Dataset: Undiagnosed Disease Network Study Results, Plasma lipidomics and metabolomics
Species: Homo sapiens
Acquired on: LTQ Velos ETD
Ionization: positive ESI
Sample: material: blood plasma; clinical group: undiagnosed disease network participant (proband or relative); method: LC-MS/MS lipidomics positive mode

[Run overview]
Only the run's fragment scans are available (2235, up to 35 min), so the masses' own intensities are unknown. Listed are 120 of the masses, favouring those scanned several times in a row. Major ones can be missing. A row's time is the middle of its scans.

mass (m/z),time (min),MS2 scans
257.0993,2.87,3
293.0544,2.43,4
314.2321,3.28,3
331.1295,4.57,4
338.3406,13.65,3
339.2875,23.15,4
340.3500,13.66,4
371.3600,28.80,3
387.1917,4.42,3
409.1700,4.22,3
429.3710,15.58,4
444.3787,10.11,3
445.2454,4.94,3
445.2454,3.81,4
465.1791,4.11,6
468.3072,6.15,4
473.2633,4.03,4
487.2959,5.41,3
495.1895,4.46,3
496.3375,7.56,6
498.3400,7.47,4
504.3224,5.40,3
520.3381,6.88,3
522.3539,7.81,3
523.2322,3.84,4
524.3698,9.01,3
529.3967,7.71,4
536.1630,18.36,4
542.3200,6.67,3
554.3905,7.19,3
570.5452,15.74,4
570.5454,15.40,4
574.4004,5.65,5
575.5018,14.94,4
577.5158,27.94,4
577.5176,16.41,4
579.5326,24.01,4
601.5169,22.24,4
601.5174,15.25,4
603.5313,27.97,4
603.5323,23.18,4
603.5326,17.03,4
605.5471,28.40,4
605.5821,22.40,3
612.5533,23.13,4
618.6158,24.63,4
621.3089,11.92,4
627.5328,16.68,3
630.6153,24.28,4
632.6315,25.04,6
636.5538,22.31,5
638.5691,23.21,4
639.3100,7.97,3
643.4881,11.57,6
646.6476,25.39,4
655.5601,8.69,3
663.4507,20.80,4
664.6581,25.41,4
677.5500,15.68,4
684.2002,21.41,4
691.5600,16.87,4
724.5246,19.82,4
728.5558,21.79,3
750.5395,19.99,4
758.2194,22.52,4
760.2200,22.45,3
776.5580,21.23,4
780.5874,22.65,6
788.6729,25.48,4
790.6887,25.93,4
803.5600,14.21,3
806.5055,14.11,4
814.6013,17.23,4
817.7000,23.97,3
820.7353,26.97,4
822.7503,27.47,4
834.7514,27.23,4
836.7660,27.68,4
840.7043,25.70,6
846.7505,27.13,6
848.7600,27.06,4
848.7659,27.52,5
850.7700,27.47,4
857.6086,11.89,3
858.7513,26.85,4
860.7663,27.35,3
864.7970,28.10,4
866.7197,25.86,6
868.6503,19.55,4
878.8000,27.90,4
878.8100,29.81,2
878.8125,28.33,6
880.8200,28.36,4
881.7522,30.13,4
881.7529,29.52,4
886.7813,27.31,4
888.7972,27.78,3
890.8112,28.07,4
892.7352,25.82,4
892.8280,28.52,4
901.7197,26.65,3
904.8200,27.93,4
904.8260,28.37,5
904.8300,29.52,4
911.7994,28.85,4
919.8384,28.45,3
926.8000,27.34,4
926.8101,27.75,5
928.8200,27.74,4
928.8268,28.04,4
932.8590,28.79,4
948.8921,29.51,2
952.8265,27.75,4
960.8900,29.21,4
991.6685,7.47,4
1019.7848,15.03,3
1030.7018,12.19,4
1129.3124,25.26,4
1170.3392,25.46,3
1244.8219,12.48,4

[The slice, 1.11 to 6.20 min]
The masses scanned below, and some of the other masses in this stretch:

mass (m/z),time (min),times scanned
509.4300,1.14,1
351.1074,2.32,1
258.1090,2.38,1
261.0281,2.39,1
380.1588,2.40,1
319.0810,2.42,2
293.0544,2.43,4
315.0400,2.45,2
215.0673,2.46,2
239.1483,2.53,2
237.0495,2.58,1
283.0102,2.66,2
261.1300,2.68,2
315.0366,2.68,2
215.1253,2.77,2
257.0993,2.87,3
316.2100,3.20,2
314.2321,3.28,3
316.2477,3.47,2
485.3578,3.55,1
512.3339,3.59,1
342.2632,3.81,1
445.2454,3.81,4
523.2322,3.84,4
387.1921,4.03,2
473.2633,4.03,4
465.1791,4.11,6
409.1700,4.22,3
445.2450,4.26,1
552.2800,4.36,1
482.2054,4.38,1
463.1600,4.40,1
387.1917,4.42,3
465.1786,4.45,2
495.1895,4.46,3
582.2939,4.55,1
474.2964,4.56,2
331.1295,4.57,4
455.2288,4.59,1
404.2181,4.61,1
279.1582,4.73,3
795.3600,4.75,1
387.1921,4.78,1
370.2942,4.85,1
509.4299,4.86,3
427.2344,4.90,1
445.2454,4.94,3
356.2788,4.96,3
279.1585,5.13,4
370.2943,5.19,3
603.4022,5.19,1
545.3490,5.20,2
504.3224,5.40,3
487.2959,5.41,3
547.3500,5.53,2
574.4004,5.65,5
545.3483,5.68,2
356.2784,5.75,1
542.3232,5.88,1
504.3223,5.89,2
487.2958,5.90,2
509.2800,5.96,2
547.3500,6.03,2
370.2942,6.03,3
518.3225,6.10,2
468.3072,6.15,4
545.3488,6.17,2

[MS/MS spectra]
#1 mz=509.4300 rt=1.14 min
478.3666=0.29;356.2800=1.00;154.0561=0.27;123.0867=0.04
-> Formula candidates: C30H57N2O4+, score 0.08. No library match.

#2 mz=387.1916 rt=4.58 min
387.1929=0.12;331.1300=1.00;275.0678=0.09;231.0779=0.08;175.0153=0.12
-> Best ion formula, uncertain: C22H23N6O+. Possibly formed in the source. (p = 0.69).
Assigned peaks:
331.1300 = C18H15N6O+ loss of C4H8
387.1929 = C22H23N6O+ precursor

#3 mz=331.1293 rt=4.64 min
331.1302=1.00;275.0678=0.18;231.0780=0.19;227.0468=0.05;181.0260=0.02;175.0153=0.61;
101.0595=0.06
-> Best ion formula, uncertain: C15H24O6P+. (p = 0.50).
Assigned peaks:
101.0595 = C5H9O2+
175.0153 = C6H8O4P+
227.0468 = C10H12O4P+
231.0780 = C10H16O4P+
275.0678 = C11H16O6P+ loss of C4H8
331.1302 = C15H24O6P+ precursor
Chance of each structure for C15H23O6P [M+H]+:
CCCCOP(=O)(OCC1(CO)COC1)Oc1ccccc1 (in silico), p=15%
other, p=85%

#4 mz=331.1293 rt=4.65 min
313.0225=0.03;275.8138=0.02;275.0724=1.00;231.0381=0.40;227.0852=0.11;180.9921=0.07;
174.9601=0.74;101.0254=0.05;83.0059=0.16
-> Best ion formula, uncertain: C18H15N6O+. Possibly formed in the source. Some main peaks are unassigned, so the spectrum may be mixed.

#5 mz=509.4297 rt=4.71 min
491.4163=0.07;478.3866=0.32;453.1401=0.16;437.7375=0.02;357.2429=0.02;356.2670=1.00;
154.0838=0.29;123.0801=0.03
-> Formula candidates: C30H57N2O4+, score 0.82. The first would be C30H56N2O4 as [M+H]+. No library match.

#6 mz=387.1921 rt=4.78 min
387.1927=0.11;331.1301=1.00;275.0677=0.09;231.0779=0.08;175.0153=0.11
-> Neutral losses: C4H8 to 331.1301. Formula candidates: C19H32O6P+, score 0.32. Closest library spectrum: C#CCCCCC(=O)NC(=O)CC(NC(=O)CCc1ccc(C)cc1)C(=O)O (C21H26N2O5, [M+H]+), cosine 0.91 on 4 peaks; too weak to name it.

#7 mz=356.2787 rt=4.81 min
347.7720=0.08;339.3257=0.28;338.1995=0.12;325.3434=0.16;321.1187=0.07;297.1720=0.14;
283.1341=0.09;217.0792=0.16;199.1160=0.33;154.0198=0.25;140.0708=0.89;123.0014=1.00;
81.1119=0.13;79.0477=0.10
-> Best ion formula, uncertain: C20H38NO4+. This scan alone may not settle the call. Some main peaks are unassigned, so the spectrum may be mixed.

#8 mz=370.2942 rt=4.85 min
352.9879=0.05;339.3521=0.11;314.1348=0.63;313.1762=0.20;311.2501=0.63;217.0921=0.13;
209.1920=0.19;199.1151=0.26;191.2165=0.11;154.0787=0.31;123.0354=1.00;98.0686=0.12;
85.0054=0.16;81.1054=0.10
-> Best ion formula, uncertain: C21H40NO4+. This scan alone may not settle the call. Some main peaks are unassigned, so the spectrum may be mixed.

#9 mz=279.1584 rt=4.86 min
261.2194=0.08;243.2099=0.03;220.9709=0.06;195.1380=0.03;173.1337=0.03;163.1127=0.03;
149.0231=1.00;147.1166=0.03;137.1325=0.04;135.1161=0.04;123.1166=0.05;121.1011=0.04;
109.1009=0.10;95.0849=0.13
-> Ion C16H23O4+, likely [M+H]+ of C16H22O4; structure open. (p = 0.95). Class: Benzene and substituted derivatives.
Assigned peaks:
95.0849 = C7H11+
109.1009 = C8H13+
123.1166 = C9H15+
149.0231 = C8H5O3+

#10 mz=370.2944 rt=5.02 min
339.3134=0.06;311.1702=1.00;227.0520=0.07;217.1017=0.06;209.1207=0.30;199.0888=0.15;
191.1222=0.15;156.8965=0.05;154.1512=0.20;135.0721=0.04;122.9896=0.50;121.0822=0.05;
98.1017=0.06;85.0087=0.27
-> Best ion formula, uncertain: C21H40NO4+. This scan alone may not settle the call. Some main peaks are unassigned, so the spectrum may be mixed.

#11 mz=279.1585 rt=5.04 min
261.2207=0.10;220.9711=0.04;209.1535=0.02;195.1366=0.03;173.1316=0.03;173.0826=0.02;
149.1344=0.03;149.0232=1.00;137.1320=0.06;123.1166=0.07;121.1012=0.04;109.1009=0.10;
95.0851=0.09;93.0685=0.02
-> Tentatively Dibutyl phthalate, CCCCOC(=O)c1ccccc1C(=O)OCCCC or a related isomer (C16H22O4, [M+H]+). (p = 0.50). Class: Benzene and substituted derivatives.
Assigned peaks:
95.0851 = C7H11+
109.1009 = C8H13+
123.1166 = C9H15+
137.1320 = C10H17+
149.0232 = C8H5O3+

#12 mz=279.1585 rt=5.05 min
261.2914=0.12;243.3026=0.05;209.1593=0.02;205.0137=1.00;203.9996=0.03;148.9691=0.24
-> The ion is C16H23O4+. This scan alone may not settle the call. Some main peaks are unassigned, so the spectrum may be mixed.

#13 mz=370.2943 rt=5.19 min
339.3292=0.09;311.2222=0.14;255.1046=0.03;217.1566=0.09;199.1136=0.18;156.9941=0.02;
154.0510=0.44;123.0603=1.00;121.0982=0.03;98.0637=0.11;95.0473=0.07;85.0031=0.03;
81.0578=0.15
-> Best ion formula, uncertain: C21H40NO4+. This scan alone may not settle the call.

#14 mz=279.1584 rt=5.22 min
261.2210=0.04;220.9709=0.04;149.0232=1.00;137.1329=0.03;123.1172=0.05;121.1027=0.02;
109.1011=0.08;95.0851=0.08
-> Tentatively Dibutyl phthalate, CCCCOC(=O)c1ccccc1C(=O)OCCCC or a related isomer (C16H22O4, [M+H]+). (p = 0.51).
Assigned peaks:
95.0851 = C7H11+
109.1011 = C8H13+
123.1172 = C9H15+
149.0232 = C8H5O3+

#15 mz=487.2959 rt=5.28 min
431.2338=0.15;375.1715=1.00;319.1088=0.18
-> [M+H]+ of C29H43O4P; best candidate, uncertain: CC(C)(C)c1cc2c(c(C(C)(C)C)c1)OP(=O)(O)Oc1c(cc(C(C)(C)C)cc1C(C)(C)C)C2. (p = 0.53).
Assigned peaks:
319.1088 = C17H20O4P+
375.1715 = C21H28O4P+
431.2338 = C25H36O4P+ loss of C4H8
Chance of each structure for C29H43O4P [M+H]+:
CC(C)(C)c1cc2c(c(C(C)(C)C)c1)OP(=O)(O)Oc1c(cc(C(C)(C)C)cc1C(C)(C)C)C2, p=53%
CC(C)(C)c1ccc2c(C(C)(C)C)c1Cc1c(C(C)(C)C)ccc(c1C(C)(C)C)OP(=O)(O)O2, p=4%
COP1(=O)Oc2c(cc(C(C)(C)C)cc2C(C)(C)C)-c2cc(C(C)(C)C)cc(C(C)(C)C)c2O1, p=4%
CC(C)(C)c1cc2c(c(C(C)(C)C)c1)Cc1c(cc(C(C)(C)C)cc1C(C)(C)C)OP(=O)(O)O2, p=4%
other, p=35%

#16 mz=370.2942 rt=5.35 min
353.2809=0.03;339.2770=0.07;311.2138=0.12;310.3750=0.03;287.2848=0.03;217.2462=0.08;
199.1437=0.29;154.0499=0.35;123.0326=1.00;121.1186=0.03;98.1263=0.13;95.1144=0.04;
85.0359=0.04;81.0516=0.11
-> Best ion formula, uncertain: C21H40NO4+. This scan alone may not settle the call.

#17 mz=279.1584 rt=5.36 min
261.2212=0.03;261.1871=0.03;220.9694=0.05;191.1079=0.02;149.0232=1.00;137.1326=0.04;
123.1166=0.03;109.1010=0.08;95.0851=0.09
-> Tentatively Dibutyl phthalate, CCCCOC(=O)c1ccccc1C(=O)OCCCC or a related isomer (C16H22O4, [M+H]+). (p = 0.51).
Assigned peaks:
95.0851 = C7H11+
109.1010 = C8H13+
149.0232 = C8H5O3+

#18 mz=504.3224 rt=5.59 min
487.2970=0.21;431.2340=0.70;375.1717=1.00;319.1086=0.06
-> This mass peaks at the same time as that of scan 15, and the two masses fit one molecule, C29H43O4P, as [M+H]+ there and [M+NH4]+ here. So this ion is probably C29H47NO4P+.
Assigned peaks:
319.1086 = C17H20O4P+
375.1717 = C21H28O4P+
431.2340 = C25H36O4P+ loss of C4H11N
487.2970 = C29H44O4P+ loss of NH3
Chance of each structure for C29H43O4P [M+NH4]+:
CC(C)(C)c1cc2c(c(C(C)(C)C)c1)OP(=O)(O)Oc1c(cc(C(C)(C)C)cc1C(C)(C)C)C2, p=47%
other, p=53%

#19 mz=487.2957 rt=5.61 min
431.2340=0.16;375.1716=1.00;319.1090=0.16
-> [M+H]+ of C29H43O4P; best candidate, uncertain: CC(C)(C)c1cc2c(c(C(C)(C)C)c1)OP(=O)(O)Oc1c(cc(C(C)(C)C)cc1C(C)(C)C)C2. (p = 0.54). Class: Organic phosphoric acids and derivatives.
Assigned peaks:
319.1090 = C17H20O4P+
375.1716 = C21H28O4P+
431.2340 = C25H36O4P+ loss of C4H8
Chance of each structure for C29H43O4P [M+H]+:
CC(C)(C)c1cc2c(c(C(C)(C)C)c1)OP(=O)(O)Oc1c(cc(C(C)(C)C)cc1C(C)(C)C)C2, p=54%
CC(C)(C)c1ccc2c(C(C)(C)C)c1Cc1c(C(C)(C)C)ccc(c1C(C)(C)C)OP(=O)(O)O2, p=4%
COP1(=O)Oc2c(cc(C(C)(C)C)cc2C(C)(C)C)-c2cc(C(C)(C)C)cc(C(C)(C)C)c2O1, p=4%
CC(C)(C)c1cc2c(c(C(C)(C)C)c1)Cc1c(cc(C(C)(C)C)cc1C(C)(C)C)OP(=O)(O)O2, p=4%
other, p=34%

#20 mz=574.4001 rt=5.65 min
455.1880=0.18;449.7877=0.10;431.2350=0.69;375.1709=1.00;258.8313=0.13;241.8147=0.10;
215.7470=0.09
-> Formula candidates: C34H57NO4P+, score 0.09. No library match.

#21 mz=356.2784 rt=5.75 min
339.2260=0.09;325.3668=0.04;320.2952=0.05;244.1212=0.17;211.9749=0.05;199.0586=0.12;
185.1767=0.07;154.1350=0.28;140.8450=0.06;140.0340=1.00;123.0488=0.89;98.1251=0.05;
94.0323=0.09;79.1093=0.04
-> Best ion formula, uncertain: C20H38NO4+. (p = 0.78).
Assigned peaks:
140.0340 = C6H6NO3+

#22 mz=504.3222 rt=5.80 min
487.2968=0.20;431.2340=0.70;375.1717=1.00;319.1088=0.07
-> Best ion formula, uncertain: C29H47NO4P+. (p = 0.59).
Assigned peaks:
319.1088 = C17H20O4P+
375.1717 = C21H28O4P+
431.2340 = C25H36O4P+ loss of C4H11N
487.2968 = C29H44O4P+ loss of NH3
Chance of each structure for C29H43O4P [M+NH4]+:
CC(C)(C)c1cc2c(c(C(C)(C)C)c1)OP(=O)(O)Oc1c(cc(C(C)(C)C)cc1C(C)(C)C)C2, p=47%
other, p=53%

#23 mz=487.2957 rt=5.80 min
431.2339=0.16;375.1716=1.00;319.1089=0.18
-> [M+H]+ of C29H43O4P; best candidate, uncertain: CC(C)(C)c1cc2c(c(C(C)(C)C)c1)OP(=O)(O)Oc1c(cc(C(C)(C)C)cc1C(C)(C)C)C2. (p = 0.54). Class: Organic phosphoric acids and derivatives.
Assigned peaks:
319.1089 = C17H20O4P+
375.1716 = C21H28O4P+
431.2339 = C25H36O4P+ loss of C4H8
Chance of each structure for C29H43O4P [M+H]+:
CC(C)(C)c1cc2c(c(C(C)(C)C)c1)OP(=O)(O)Oc1c(cc(C(C)(C)C)cc1C(C)(C)C)C2, p=54%
CC(C)(C)c1ccc2c(C(C)(C)C)c1Cc1c(C(C)(C)C)ccc(c1C(C)(C)C)OP(=O)(O)O2, p=4%
COP1(=O)Oc2c(cc(C(C)(C)C)cc2C(C)(C)C)-c2cc(C(C)(C)C)cc(C(C)(C)C)c2O1, p=4%
CC(C)(C)c1cc2c(c(C(C)(C)C)c1)Cc1c(cc(C(C)(C)C)cc1C(C)(C)C)OP(=O)(O)O2, p=4%
other, p=34%

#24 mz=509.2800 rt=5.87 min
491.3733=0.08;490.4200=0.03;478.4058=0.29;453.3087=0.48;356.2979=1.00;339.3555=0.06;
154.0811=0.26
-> Best ion formula, uncertain: C29H43NaO4P+. This ion alone may not settle the call.

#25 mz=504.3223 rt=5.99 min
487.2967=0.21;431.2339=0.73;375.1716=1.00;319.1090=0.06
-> Elutes with scan 23, and the two masses fit one molecule, C29H43O4P, as [M+H]+ there and [M+NH4]+ here. The ion is then C29H47NO4P+.
Assigned peaks:
319.1090 = C17H20O4P+
375.1716 = C21H28O4P+
431.2339 = C25H36O4P+ loss of C4H11N
487.2967 = C29H44O4P+ loss of NH3
Chance of each structure for C29H43O4P [M+NH4]+:
CC(C)(C)c1cc2c(c(C(C)(C)C)c1)OP(=O)(O)Oc1c(cc(C(C)(C)C)cc1C(C)(C)C)C2, p=47%
other, p=53%

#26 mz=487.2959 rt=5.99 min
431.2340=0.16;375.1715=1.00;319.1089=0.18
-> [M+H]+ of C29H43O4P; best candidate, uncertain: CC(C)(C)c1cc2c(c(C(C)(C)C)c1)OP(=O)(O)Oc1c(cc(C(C)(C)C)cc1C(C)(C)C)C2. (p = 0.53). Class: Organic phosphoric acids and derivatives.
Assigned peaks:
319.1089 = C17H20O4P+
375.1715 = C21H28O4P+
431.2340 = C25H36O4P+ loss of C4H8
Chance of each structure for C29H43O4P [M+H]+:
CC(C)(C)c1cc2c(c(C(C)(C)C)c1)OP(=O)(O)Oc1c(cc(C(C)(C)C)cc1C(C)(C)C)C2, p=53%
CC(C)(C)c1ccc2c(C(C)(C)C)c1Cc1c(C(C)(C)C)ccc(c1C(C)(C)C)OP(=O)(O)O2, p=4%
COP1(=O)Oc2c(cc(C(C)(C)C)cc2C(C)(C)C)-c2cc(C(C)(C)C)cc(C(C)(C)C)c2O1, p=4%
CC(C)(C)c1cc2c(c(C(C)(C)C)c1)Cc1c(cc(C(C)(C)C)cc1C(C)(C)C)OP(=O)(O)O2, p=4%
other, p=35%

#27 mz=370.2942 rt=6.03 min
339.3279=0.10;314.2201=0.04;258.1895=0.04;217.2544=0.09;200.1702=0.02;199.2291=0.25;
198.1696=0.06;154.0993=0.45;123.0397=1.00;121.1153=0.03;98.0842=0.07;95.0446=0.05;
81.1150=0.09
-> The ion is C21H40NO4+.

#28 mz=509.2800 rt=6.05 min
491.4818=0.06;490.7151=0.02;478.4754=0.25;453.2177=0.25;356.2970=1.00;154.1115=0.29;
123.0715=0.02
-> Best ion formula, uncertain: C29H43NaO4P+. This ion alone may not settle the call.

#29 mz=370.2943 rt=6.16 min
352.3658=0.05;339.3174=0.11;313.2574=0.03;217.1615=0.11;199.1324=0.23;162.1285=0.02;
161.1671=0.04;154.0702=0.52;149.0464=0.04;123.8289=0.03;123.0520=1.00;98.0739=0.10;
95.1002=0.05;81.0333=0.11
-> Best ion formula, uncertain: C21H40NO4+. This scan alone may not settle the call. (p = 0.84).
Assigned peaks:
81.0333 = C5H5O+
199.1324 = C11H19O3+

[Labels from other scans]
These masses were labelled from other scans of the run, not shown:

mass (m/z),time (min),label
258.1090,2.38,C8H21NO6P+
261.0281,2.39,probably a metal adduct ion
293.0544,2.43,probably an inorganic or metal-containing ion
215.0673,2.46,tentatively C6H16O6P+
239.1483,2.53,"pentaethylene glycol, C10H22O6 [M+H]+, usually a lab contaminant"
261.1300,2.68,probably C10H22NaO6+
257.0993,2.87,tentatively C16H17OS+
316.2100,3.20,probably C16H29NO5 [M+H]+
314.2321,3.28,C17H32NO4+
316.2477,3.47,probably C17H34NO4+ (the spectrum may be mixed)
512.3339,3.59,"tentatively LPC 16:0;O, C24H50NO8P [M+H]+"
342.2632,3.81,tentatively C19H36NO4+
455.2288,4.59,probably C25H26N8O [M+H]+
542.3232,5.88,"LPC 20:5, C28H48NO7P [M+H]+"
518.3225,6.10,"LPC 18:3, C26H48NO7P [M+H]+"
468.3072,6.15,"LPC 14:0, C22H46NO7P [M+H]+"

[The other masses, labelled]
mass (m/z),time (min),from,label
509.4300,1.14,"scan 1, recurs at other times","unknown (perhaps background, or a peak's tail)"
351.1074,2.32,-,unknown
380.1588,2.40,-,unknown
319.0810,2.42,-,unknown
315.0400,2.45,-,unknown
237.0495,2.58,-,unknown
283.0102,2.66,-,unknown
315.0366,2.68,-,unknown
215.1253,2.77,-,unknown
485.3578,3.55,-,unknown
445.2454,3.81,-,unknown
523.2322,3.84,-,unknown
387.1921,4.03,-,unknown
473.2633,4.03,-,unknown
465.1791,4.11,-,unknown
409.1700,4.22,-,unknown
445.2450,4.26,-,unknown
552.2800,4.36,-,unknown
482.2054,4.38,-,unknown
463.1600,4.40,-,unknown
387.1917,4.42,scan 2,tentatively C22H23N6O+
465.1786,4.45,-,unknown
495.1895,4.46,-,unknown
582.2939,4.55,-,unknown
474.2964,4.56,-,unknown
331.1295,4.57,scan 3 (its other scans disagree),tentatively C15H24O6P+
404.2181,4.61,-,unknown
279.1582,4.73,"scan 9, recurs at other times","probably C16H22O4 [M+H]+ (perhaps background, or a peak's tail)"
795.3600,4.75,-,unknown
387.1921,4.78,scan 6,unknown
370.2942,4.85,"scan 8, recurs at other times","tentatively C21H40NO4+ (the spectrum may be mixed) (perhaps background, or a peak's tail)"
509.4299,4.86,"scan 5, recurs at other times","unknown (perhaps background, or a peak's tail)"
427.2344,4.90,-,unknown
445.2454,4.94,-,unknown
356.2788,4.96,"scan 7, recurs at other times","tentatively C20H38NO4+ (the spectrum may be mixed) (perhaps background, or a peak's tail)"
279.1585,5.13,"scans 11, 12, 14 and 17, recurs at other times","tentatively Dibutyl phthalate or an isomer, C16H22O4 [M+H]+, usually a lab contaminant (perhaps background, or a peak's tail)"
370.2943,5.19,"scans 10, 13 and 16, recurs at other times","tentatively C21H40NO4+ (the spectrum may be mixed) (perhaps background, or a peak's tail)"
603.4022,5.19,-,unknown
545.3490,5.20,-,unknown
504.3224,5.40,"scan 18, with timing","probably [M+NH4]+ of the molecule that gives 487.2959 (C29H43O4P), usually a lab contaminant"
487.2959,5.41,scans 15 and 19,"tentatively CC(C)(C)c1cc2c(c(C(C)(C)C)c1)OP(=O)(O)Oc1c(cc(C(C)(C)C)cc1C(C)(C)C)C2, C29H43O4P [M+H]+, usually a lab contaminant"
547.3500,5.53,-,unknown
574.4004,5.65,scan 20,unknown
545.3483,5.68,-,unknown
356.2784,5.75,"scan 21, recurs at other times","tentatively C20H38NO4+ (perhaps background, or a peak's tail)"
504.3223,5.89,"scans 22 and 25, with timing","probably [M+NH4]+ of the molecule that gives 487.2958 (C29H43O4P), usually a lab contaminant"
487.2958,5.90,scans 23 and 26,"tentatively CC(C)(C)c1cc2c(c(C(C)(C)C)c1)OP(=O)(O)Oc1c(cc(C(C)(C)C)cc1C(C)(C)C)C2, C29H43O4P [M+H]+, usually a lab contaminant"
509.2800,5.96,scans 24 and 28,tentatively C29H43NaO4P+
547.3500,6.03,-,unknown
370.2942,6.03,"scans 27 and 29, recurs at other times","probably C21H40NO4+ (perhaps background, or a peak's tail)"
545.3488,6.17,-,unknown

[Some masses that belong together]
- At 5.41 min, 2 masses probably come from one molecule, tentatively CC(C)(C)c1cc2c(c(C(C)(C)C)c1)OP(=O)(O)Oc1c(cc(C(C)(C)C)cc1C(C)(C)C)C2 (C29H43O4P), usually a lab contaminant: 487.2959 [M+H]+ and 504.3224 [M+NH4]+.
- At 5.90 min, 2 masses probably come from one molecule, tentatively CC(C)(C)c1cc2c(c(C(C)(C)C)c1)OP(=O)(O)Oc1c(cc(C(C)(C)C)cc1C(C)(C)C)C2 (C29H43O4P), usually a lab contaminant: 487.2958 [M+H]+ and 504.3223 [M+NH4]+.